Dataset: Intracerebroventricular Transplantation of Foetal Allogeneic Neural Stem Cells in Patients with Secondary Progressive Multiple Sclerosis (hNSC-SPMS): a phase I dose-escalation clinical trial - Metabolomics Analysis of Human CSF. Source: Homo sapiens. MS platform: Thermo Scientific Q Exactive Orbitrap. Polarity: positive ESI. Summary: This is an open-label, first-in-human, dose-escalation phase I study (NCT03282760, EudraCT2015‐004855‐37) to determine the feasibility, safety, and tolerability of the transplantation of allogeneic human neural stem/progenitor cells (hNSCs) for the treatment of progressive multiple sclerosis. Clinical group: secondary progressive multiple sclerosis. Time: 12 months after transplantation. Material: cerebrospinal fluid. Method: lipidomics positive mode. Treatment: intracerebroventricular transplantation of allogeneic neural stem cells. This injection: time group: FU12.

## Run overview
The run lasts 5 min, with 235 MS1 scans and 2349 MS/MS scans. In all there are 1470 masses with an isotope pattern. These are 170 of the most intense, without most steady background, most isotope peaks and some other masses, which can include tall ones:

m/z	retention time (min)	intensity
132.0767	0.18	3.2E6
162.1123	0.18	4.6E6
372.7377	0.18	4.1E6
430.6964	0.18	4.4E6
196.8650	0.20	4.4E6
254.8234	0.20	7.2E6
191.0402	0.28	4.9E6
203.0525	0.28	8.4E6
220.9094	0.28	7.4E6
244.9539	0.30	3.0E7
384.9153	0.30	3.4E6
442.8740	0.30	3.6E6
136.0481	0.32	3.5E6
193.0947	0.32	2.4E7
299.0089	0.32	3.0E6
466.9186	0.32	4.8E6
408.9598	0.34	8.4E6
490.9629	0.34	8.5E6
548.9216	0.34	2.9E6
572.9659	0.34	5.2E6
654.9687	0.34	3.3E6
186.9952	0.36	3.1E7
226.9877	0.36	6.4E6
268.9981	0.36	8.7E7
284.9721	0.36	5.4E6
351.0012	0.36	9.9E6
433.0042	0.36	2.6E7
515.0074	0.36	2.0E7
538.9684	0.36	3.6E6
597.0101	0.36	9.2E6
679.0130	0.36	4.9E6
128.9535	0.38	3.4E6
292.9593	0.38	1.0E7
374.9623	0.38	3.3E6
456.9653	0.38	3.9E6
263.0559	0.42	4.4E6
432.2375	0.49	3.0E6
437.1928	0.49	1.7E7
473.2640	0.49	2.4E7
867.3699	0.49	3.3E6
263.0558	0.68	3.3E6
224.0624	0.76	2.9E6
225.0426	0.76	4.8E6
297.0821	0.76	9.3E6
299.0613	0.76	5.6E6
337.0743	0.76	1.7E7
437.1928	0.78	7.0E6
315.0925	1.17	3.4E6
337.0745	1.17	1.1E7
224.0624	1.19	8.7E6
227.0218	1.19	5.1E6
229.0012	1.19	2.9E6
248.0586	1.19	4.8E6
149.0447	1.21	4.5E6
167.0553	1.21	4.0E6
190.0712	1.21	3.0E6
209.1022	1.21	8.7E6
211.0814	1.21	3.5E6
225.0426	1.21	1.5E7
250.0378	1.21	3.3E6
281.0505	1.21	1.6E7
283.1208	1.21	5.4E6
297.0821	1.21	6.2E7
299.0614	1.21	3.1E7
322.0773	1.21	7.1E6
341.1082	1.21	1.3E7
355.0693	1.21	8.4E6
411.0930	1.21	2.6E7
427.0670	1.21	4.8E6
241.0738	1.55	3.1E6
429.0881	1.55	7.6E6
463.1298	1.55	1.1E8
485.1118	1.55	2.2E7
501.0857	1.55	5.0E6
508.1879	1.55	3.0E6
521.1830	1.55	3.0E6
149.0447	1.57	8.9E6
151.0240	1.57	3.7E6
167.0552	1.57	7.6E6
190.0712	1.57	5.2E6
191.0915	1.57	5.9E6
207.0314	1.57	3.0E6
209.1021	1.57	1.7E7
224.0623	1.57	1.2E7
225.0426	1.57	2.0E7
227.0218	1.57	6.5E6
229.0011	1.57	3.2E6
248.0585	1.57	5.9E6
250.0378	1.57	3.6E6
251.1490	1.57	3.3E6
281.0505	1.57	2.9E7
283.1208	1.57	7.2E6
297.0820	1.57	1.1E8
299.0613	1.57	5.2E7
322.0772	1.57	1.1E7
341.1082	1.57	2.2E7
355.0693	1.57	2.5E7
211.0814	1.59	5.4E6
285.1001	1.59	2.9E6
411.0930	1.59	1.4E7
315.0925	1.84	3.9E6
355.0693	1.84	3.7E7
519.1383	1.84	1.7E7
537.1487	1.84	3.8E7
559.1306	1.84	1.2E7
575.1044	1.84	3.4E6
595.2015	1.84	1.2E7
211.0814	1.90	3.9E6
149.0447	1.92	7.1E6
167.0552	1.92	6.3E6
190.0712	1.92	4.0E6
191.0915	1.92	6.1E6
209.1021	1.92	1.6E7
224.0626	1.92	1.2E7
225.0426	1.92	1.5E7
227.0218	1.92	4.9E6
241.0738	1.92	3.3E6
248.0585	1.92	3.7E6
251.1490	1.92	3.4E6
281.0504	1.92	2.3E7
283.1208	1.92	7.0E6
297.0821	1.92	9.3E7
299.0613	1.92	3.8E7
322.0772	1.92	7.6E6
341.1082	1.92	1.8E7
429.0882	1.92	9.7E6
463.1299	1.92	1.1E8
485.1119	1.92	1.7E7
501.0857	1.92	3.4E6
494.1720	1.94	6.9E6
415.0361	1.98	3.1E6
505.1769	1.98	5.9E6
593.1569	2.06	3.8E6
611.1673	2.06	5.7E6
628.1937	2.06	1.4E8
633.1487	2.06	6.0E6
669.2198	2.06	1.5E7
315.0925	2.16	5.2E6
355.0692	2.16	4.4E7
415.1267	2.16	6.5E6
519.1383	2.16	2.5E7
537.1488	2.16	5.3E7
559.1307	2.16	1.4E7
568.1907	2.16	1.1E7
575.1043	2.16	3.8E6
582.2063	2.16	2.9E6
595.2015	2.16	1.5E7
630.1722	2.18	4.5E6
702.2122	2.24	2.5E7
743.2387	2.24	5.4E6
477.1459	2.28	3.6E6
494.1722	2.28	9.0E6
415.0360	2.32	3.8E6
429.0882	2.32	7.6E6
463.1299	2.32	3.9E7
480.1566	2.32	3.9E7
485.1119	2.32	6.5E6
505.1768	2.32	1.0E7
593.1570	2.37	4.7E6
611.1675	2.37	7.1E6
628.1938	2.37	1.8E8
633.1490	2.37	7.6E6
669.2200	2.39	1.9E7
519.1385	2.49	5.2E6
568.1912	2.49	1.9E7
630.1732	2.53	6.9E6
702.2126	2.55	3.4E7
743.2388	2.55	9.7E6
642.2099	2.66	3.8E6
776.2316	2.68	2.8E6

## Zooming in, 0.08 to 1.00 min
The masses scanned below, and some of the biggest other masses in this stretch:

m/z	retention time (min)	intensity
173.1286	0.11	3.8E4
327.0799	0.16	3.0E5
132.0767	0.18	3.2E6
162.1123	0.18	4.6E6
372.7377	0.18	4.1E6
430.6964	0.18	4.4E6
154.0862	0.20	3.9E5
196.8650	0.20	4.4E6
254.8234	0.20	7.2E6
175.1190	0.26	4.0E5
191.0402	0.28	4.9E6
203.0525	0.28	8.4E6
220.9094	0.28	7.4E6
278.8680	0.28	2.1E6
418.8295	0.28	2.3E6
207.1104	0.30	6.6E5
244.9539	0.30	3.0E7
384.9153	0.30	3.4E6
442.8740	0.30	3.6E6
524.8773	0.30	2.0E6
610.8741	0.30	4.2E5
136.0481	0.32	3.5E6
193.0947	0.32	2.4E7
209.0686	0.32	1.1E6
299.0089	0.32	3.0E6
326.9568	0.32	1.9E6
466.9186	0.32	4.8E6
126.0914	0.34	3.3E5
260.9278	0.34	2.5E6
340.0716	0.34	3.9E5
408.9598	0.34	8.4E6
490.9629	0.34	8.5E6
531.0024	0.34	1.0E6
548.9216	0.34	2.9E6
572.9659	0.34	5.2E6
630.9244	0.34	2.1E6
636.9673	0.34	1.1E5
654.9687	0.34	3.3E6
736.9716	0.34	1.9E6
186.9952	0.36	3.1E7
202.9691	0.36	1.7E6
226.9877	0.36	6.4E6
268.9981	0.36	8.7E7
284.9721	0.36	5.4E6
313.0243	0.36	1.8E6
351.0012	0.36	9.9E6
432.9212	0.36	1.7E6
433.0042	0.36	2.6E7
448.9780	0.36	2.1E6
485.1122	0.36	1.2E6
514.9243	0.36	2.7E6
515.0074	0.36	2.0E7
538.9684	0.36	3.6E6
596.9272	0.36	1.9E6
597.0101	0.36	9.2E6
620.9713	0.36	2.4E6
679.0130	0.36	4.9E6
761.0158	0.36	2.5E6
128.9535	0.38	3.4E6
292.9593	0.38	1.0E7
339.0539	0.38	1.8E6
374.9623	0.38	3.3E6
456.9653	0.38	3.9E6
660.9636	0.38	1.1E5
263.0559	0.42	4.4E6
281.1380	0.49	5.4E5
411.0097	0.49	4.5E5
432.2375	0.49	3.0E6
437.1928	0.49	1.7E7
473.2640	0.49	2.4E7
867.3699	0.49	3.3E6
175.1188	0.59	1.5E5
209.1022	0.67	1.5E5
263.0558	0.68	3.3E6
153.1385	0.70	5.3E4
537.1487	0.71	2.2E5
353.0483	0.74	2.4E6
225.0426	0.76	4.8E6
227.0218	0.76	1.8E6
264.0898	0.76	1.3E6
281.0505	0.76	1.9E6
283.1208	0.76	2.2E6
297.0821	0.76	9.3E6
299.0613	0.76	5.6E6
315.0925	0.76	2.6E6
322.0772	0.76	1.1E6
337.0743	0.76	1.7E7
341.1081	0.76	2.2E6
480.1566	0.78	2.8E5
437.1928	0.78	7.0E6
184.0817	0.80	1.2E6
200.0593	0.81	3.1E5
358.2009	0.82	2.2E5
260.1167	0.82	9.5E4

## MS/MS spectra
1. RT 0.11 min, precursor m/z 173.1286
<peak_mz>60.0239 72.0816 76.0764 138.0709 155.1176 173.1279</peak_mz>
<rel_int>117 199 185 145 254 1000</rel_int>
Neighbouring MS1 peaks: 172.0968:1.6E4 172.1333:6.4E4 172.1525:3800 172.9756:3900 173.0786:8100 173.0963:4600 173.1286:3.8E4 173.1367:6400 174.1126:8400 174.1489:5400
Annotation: Ion formula probably C8H17N2O2+.
Peak formulas, by exact mass: 173.1279 = precursor; 155.1176 = C8H15N2O+ (loss of H2O); 76.0764 = C3H10NO+ (loss of C5H7NO); 72.0816 = C4H10N+

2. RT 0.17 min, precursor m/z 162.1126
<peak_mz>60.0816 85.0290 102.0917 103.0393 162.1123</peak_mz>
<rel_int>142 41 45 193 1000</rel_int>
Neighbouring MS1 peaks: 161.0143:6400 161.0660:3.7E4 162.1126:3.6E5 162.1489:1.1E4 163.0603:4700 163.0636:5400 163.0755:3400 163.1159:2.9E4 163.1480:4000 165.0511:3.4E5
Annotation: Composition C7H16NO3+; not identified further.
Peak formulas, by exact mass: 162.1123 = precursor; 103.0393 = C4H7O3+ (loss of C3H9N); 102.0917 = C5H12NO+ (loss of C2H4O2); 85.0290 = C4H5O2+; 60.0816 = C3H10N+

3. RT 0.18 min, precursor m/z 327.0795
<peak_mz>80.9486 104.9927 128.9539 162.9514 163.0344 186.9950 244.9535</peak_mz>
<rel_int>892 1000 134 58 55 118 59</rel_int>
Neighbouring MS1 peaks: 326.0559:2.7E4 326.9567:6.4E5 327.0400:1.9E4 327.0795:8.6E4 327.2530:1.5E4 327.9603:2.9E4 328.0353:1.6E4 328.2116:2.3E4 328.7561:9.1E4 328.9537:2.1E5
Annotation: Composition C11H16N2NaO8+; not identified further. This scan alone may not settle the call. The spectrum may be mixed.

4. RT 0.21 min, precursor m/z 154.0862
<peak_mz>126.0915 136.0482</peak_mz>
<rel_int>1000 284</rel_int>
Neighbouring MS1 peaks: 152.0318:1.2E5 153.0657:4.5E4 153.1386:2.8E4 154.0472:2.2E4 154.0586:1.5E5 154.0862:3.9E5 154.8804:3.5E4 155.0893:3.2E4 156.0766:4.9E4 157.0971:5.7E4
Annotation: [M+H-H2O]+ of C8H13NO3, probably Levetiracetam acid, CCC(C(=O)O)N1CCCC1=O.
Candidates for C8H13NO3 [M+H-H2O]+, with the chance of each: Levetiracetam acid, CCC(C(=O)O)N1CCCC1=O, p=0.78; none of these, p=0.22
Peak formulas, by exact mass: 126.0915 = C7H12NO+ (loss of CO)

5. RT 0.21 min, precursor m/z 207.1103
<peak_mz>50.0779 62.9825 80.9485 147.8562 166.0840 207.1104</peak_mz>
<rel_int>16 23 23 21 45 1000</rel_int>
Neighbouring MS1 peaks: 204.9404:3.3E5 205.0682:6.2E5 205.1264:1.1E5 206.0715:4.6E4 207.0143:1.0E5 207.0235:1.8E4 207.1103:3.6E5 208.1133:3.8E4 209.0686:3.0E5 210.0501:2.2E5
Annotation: Ion formula probably C9H16N2NaO2+.

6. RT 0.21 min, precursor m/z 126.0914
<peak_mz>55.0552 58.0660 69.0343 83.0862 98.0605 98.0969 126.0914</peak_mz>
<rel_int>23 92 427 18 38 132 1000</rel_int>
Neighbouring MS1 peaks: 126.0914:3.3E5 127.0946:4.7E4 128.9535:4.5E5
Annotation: Composition C7H12NO+; not identified further. May be an in-source fragment.
Peak formulas, by exact mass: 126.0914 = precursor; 98.0969 = C6H12N+ (loss of CO); 98.0605 = C5H8NO+ (loss of C2H4); 83.0862 = C6H11+ (loss of HNCO); 69.0343 = C4H5O+ (loss of C3H7N); 58.0660 = C3H8N+ (loss of C4H4O); 55.0552 = C4H7+ (loss of C3H5NO)

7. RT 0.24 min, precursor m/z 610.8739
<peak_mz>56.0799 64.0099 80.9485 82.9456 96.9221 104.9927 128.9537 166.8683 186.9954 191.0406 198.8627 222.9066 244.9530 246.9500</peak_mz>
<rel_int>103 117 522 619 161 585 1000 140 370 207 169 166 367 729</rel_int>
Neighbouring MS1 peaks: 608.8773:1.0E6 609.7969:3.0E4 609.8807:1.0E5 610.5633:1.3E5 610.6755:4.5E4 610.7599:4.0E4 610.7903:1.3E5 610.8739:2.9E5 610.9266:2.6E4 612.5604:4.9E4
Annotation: Reads as inorganic or metal-containing ion. The spectrum may be mixed.

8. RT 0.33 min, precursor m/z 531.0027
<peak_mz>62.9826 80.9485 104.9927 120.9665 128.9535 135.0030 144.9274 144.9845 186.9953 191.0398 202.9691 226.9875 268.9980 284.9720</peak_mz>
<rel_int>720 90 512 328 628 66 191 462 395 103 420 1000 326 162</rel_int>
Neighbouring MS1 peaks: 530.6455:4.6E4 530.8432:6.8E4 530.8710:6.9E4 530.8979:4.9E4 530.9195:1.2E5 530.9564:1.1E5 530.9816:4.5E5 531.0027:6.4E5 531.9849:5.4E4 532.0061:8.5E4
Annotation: Reads as inorganic or metal-containing ion. The spectrum may be mixed.

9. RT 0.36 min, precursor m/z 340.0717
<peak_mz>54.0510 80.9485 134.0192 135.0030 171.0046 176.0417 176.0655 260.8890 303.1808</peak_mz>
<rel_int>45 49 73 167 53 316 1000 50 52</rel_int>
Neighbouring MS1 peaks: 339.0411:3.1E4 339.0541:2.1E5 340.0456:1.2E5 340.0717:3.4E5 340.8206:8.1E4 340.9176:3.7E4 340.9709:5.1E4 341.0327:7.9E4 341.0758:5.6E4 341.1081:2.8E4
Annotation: Formula C15H12F3N3OS ([M+H]+), rings plus double bonds: 10. No structure assigned.
Peak formulas, by exact mass: 135.0030 = C3H4FN2OS+; 134.0192 = C3H5FN3S+

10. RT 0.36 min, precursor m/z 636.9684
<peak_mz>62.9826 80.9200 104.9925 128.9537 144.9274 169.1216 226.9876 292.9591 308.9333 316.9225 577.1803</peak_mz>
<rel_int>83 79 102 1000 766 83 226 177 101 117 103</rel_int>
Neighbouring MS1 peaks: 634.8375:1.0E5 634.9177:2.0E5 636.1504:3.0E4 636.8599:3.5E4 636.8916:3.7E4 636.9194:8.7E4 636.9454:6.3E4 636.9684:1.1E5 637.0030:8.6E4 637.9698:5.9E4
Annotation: Reads as inorganic or metal-containing ion. The spectrum may be mixed.

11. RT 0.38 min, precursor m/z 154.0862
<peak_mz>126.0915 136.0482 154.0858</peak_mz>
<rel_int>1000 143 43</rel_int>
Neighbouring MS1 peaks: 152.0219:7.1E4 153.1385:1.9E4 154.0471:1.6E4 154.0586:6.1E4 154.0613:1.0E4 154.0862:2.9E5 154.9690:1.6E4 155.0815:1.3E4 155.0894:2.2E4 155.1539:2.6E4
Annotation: Composition C8H12NO2+; not identified further.
Candidates for C8H13NO3 [M+H-H2O]+, with the chance of each: Levetiracetam acid, CCC(C(=O)O)N1CCCC1=O, p=0.23; none of these, p=0.77
Peak formulas, by exact mass: 154.0858 = precursor; 126.0915 = C7H12NO+ (loss of CO)

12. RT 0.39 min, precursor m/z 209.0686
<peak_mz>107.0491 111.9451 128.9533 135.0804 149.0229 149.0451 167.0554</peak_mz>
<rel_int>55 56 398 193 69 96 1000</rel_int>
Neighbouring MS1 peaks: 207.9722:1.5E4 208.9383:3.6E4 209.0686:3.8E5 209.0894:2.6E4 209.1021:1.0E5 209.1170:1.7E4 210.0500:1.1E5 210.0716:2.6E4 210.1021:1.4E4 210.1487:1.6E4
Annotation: Reads as siloxane background ion.

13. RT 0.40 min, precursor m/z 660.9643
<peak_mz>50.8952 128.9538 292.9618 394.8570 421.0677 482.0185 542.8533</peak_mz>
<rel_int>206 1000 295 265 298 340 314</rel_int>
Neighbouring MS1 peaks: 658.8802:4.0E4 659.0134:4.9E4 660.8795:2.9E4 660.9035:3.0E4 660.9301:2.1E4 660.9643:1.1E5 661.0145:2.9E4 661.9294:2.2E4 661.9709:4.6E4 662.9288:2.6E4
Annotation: Reads as inorganic or metal-containing ion.

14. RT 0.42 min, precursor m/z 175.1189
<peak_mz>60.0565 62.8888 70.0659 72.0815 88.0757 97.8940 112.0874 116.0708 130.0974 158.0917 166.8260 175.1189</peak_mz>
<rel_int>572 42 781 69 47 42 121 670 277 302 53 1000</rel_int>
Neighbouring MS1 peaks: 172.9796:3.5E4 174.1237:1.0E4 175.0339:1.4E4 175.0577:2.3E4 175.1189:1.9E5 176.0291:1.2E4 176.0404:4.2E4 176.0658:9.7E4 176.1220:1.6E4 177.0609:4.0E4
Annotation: Neutral formula C6H14N4O2 ([M+H]+); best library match Arginine, SMILES N=C(N)NCCCC(N)C(=O)O. Isomers are not excluded.
Peak formulas, by exact mass: 175.1189 = precursor; 130.0974 = C5H12N3O+ (loss of CH3NO); 116.0708 = C5H10NO2+ (loss of CH5N3); 112.0874 = C5H10N3+ (loss of CH5NO2); 72.0815 = C4H10N+; 70.0659 = C4H8N+

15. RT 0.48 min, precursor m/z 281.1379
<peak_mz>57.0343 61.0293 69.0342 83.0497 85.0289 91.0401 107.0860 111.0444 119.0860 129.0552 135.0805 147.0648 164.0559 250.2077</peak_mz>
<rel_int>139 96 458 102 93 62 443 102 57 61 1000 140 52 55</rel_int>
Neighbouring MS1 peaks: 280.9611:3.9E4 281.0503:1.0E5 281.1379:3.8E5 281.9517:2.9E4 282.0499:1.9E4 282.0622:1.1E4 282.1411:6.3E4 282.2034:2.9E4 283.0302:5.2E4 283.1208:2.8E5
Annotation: Composition C15H21O5+; not identified further.
Candidates for C15H22O6 [M+H-H2O]+, with the chance of each: Cc1ccc(C2OC(CO)C(O)C(C(O)CO)O2)cc1C, p=0.27; Cc1ccc(C2OCC(O)C(C(O)C(O)CO)O2)cc1C, p=0.09; Cc1ccc(C2OCC(O)C(C(O)C(O)CO)O2)c(C)c1, p=0.07; none of these, p=0.57
Peak formulas, by exact mass: 147.0648 = C6H11O4+; 135.0805 = C9H11O+; 129.0552 = C6H9O3+; 119.0860 = C9H11+; 111.0444 = C6H7O2+; 107.0860 = C8H11+; 91.0401 = C3H7O3+; 85.0289 = C4H5O2+; 83.0497 = C5H7O+; 69.0342 = C4H5O+; 61.0293 = C2H5O2+; 57.0343 = C3H5O+

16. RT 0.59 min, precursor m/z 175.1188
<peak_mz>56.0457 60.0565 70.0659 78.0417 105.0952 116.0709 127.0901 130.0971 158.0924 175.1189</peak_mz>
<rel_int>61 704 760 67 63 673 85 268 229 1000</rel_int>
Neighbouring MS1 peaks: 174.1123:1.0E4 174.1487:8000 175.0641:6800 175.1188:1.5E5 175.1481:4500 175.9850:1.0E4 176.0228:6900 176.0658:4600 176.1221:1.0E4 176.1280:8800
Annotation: Arginine, C6H14N4O2, [M+H]+, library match (level 2). SMILES OC(=O)C(N)CCCNC(=N)N A positional isomer or stereoisomer could give the same spectrum.
Peak formulas, by exact mass: 175.1189 = precursor; 158.0924 = C6H12N3O2+ (loss of NH3); 130.0971 = C5H12N3O+ (loss of CH3NO); 116.0709 = C5H10NO2+ (loss of CH5N3); 70.0659 = C4H8N+

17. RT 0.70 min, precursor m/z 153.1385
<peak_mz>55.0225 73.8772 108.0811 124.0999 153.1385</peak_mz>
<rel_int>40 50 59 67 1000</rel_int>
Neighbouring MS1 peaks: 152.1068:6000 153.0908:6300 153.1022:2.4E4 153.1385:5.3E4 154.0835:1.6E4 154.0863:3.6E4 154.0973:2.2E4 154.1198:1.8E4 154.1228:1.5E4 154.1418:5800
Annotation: Composition C9H17N2+; not identified further.
Peak formulas, by exact mass: 153.1385 = precursor; 108.0811 = C7H10N+ (loss of C2H7N)

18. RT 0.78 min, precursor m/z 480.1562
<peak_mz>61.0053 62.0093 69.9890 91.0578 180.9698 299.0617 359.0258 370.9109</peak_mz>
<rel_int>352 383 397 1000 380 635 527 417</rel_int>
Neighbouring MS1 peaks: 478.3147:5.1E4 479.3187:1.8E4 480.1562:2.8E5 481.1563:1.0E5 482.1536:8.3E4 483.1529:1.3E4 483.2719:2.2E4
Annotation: Reads as siloxane background ion. This scan alone may not settle the call.

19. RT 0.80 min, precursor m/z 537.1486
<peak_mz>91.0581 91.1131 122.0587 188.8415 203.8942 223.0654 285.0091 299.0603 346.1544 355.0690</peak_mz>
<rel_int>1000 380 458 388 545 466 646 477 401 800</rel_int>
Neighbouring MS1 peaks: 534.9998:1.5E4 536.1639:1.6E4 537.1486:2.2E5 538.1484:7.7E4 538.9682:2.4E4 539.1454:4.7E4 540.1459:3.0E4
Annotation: Reads as siloxane background ion. This scan alone may not settle the call.

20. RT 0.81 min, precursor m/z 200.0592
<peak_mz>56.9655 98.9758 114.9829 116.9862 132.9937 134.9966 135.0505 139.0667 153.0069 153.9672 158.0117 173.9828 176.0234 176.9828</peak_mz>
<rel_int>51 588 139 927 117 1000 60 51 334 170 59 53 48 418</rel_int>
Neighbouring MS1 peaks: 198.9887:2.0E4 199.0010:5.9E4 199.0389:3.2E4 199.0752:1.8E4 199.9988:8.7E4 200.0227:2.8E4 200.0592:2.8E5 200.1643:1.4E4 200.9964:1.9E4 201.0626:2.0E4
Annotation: Reads as calcium adduct ion (CaC8H13N2Na+).

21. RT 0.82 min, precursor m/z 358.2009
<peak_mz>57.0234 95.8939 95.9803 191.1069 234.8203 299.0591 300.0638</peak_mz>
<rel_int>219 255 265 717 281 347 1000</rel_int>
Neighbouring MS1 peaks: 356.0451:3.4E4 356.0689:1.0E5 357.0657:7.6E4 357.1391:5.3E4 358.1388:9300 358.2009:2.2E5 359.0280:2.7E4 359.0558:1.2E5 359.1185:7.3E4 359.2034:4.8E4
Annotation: Composition C21H28NO4+; not identified further. This scan alone may not settle the call. Some main peaks are unassigned, so the spectrum may be mixed.

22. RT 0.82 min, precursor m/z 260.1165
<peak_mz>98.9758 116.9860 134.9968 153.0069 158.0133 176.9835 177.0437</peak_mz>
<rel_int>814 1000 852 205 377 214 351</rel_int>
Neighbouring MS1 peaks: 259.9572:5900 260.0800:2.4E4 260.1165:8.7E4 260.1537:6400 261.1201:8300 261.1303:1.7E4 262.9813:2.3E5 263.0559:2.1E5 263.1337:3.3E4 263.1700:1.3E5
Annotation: Reads as calcium adduct ion (CaC10H22NO4+).

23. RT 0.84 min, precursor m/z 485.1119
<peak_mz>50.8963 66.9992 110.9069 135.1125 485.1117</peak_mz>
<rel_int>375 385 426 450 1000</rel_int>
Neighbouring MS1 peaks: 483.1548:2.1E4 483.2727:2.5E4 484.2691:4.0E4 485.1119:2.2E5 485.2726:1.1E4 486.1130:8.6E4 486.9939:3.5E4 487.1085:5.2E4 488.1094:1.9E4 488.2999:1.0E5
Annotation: Composition C23H21F3N2NaO3S+; not identified further. Another ion of the same compound would help confirm this.
Peak formulas, by exact mass: 485.1117 = precursor; 135.1125 = C5H15N2O2+; 66.9992 = CHF2O+

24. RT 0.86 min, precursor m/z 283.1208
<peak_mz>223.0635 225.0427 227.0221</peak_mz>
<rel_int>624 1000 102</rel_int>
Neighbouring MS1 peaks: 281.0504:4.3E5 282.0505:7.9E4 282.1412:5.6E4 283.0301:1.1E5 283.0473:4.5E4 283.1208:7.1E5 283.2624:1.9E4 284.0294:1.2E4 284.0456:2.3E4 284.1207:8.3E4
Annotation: Reads as siloxane background ion.

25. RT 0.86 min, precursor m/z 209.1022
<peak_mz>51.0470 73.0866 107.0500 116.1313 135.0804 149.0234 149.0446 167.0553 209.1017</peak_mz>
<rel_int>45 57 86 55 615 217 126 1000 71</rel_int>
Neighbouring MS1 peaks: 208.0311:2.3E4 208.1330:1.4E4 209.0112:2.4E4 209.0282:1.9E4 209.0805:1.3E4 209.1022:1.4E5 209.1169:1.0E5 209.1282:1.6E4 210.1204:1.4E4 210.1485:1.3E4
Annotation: Ion formula probably C8H17O6+. The spectrum may be mixed.
Candidates for C8H16O6 [M+H]+, with the chance of each: propan-2-yl (2S,3R,4R)-2,3,4,5-tetrahydroxypentanoate, CC(C)OC(=O)C(O)C(O)C(O)CO, p=0.19; none of these, p=0.81
Peak formulas, by exact mass: 209.1017 = precursor; 167.0553 = C5H11O6+ (loss of C3H6); 149.0446 = C5H9O5+ (loss of C3H8O); 107.0500 = C7H7O+

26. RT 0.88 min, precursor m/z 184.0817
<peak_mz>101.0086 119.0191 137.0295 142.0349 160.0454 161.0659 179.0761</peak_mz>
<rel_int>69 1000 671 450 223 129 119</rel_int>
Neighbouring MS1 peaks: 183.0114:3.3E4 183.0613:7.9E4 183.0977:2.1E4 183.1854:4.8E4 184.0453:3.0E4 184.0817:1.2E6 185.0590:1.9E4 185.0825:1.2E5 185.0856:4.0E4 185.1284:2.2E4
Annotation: Reads as magnesium adduct ion (MgC7H14NO3+).

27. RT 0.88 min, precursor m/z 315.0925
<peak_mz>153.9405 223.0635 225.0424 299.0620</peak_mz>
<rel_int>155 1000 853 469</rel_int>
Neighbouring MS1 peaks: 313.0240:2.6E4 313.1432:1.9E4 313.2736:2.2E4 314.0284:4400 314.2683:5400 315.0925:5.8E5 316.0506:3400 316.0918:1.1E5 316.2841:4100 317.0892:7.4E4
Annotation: Reads as siloxane background ion.

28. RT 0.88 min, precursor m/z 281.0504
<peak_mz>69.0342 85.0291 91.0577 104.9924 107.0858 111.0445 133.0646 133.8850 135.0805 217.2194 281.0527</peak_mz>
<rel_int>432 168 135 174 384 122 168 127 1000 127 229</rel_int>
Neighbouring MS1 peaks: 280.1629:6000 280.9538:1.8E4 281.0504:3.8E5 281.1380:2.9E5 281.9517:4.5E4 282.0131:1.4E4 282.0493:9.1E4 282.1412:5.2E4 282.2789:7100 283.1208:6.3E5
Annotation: Reads as siloxane background ion. This scan alone may not settle the call.

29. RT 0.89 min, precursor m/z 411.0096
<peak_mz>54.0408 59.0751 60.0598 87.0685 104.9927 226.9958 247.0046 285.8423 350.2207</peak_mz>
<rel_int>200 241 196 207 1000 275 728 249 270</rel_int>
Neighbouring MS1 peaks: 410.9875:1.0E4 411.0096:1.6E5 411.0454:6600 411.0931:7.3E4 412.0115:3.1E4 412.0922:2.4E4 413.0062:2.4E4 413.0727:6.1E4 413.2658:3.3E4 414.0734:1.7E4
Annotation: Candidate ion formulas, none certain: C10H13N4O10P2+ 0.21.

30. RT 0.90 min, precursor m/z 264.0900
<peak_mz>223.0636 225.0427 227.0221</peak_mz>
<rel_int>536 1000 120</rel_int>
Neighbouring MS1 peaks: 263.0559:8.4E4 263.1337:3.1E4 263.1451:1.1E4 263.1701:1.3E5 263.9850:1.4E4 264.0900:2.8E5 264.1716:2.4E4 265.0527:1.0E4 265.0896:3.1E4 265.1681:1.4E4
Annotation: Reads as siloxane background ion.

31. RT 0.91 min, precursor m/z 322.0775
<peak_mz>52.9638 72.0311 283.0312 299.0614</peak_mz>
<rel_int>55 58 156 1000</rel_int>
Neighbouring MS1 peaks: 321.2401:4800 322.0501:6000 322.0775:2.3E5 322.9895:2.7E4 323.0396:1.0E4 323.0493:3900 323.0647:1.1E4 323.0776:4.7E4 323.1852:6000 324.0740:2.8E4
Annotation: Reads as siloxane background ion. This scan alone may not settle the call.

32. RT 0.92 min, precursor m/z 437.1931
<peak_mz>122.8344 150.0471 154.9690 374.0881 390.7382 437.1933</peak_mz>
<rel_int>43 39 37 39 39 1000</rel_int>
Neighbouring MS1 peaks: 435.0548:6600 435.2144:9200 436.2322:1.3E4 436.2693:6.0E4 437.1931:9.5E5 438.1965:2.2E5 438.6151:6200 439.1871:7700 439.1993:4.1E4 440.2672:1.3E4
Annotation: Ion formula probably C24H30NaO6+. This scan alone may not settle the call.

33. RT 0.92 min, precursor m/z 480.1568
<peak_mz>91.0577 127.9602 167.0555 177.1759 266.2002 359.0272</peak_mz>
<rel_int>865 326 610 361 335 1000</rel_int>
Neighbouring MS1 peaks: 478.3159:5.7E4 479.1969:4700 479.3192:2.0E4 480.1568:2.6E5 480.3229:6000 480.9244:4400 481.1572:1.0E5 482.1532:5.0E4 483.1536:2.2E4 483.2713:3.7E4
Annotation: Reads as siloxane background ion.

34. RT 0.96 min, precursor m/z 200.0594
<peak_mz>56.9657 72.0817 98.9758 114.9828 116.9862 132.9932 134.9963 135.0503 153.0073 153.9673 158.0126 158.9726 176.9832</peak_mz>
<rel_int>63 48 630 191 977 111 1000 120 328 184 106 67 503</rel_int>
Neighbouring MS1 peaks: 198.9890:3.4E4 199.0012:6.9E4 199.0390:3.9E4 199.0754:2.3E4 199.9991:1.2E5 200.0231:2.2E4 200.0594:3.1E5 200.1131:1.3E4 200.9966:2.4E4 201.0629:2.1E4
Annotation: Reads as calcium adduct ion (CaC8H13N2Na+).

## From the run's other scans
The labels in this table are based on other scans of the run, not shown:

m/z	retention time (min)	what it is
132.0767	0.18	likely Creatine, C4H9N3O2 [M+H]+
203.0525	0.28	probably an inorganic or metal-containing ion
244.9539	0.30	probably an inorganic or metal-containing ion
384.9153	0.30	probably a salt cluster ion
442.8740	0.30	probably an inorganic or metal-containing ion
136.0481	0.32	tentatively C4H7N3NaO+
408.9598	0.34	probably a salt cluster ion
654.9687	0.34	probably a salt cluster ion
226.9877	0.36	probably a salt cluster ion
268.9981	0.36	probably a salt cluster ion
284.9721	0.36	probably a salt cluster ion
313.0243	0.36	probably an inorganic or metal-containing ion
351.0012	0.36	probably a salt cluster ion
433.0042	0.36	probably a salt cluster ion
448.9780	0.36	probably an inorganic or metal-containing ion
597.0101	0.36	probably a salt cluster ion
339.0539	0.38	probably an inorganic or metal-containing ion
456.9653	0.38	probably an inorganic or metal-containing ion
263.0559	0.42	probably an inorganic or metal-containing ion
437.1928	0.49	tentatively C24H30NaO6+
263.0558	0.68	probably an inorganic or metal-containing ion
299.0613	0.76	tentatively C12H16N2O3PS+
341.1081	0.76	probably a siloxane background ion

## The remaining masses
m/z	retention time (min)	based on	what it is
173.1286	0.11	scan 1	tentatively C8H17N2O2+
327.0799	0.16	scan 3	probably C11H16N2NaO8+ (the spectrum may be mixed)
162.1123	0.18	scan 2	C7H16NO3+
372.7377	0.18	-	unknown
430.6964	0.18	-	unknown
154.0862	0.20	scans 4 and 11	likely Levetiracetam acid, C8H13NO3 [M+H-H2O]+
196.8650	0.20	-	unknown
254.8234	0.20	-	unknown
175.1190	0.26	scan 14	putatively Arginine, C6H14N4O2 [M+H]+
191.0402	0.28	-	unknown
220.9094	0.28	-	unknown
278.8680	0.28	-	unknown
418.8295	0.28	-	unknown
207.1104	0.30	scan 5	tentatively C9H16N2NaO2+
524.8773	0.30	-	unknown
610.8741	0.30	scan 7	probably an inorganic or metal-containing ion
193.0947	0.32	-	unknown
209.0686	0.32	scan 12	probably a siloxane background ion
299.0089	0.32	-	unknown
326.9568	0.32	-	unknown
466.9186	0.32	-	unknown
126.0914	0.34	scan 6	C7H12NO+
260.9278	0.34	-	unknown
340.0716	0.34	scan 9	probably C15H12F3N3OS [M+H]+
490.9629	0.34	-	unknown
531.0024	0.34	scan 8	probably an inorganic or metal-containing ion
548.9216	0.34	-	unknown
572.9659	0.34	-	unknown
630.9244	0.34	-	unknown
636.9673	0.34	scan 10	probably an inorganic or metal-containing ion
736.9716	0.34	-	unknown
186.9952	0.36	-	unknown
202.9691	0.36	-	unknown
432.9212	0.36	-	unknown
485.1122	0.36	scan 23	probably C23H21F3N2NaO3S+
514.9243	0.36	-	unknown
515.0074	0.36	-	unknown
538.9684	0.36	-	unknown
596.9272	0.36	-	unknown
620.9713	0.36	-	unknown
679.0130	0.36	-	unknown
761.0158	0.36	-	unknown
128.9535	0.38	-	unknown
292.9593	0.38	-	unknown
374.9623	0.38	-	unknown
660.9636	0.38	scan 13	probably an inorganic or metal-containing ion
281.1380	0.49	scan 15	C15H21O5+
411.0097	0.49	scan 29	unknown
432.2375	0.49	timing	probably [M+NH4]+ of the molecule that gives 437.1928 (tentatively C24H30O6)
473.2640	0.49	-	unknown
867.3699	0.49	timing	probably [2M+K]+ of the molecule that gives 437.1928 (tentatively C24H30O6)
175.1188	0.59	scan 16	putatively Arginine, C6H14N4O2 [M+H]+
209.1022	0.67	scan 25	tentatively C8H17O6+ (the spectrum may be mixed)
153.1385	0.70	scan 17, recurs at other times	C9H17N2+ (perhaps background, or a peak's tail)
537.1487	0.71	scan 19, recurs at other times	probably a siloxane background ion (perhaps background, or a peak's tail)
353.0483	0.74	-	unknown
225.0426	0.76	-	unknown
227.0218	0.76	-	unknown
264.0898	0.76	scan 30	probably a siloxane background ion
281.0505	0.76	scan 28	probably a siloxane background ion
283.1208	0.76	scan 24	probably a siloxane background ion
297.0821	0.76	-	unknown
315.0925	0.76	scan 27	probably a siloxane background ion
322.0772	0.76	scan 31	probably a siloxane background ion
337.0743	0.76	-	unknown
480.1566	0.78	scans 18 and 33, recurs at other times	probably a siloxane background ion (perhaps background, or a peak's tail)
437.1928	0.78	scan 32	tentatively C24H30NaO6+
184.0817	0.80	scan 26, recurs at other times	probably a magnesium adduct ion (perhaps background, or a peak's tail)
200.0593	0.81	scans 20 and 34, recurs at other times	probably a calcium adduct ion (perhaps background, or a peak's tail)
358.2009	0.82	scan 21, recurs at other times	probably C21H28NO4+ (the spectrum may be mixed) (perhaps background, or a peak's tail)
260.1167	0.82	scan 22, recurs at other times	probably a calcium adduct ion (perhaps background, or a peak's tail)

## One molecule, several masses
- At 0.49 min, 3 masses probably come from one molecule, C24H30O6: 437.1928 [M+Na]+, 432.2375 [M+NH4]+ and 867.3699 [2M+K]+.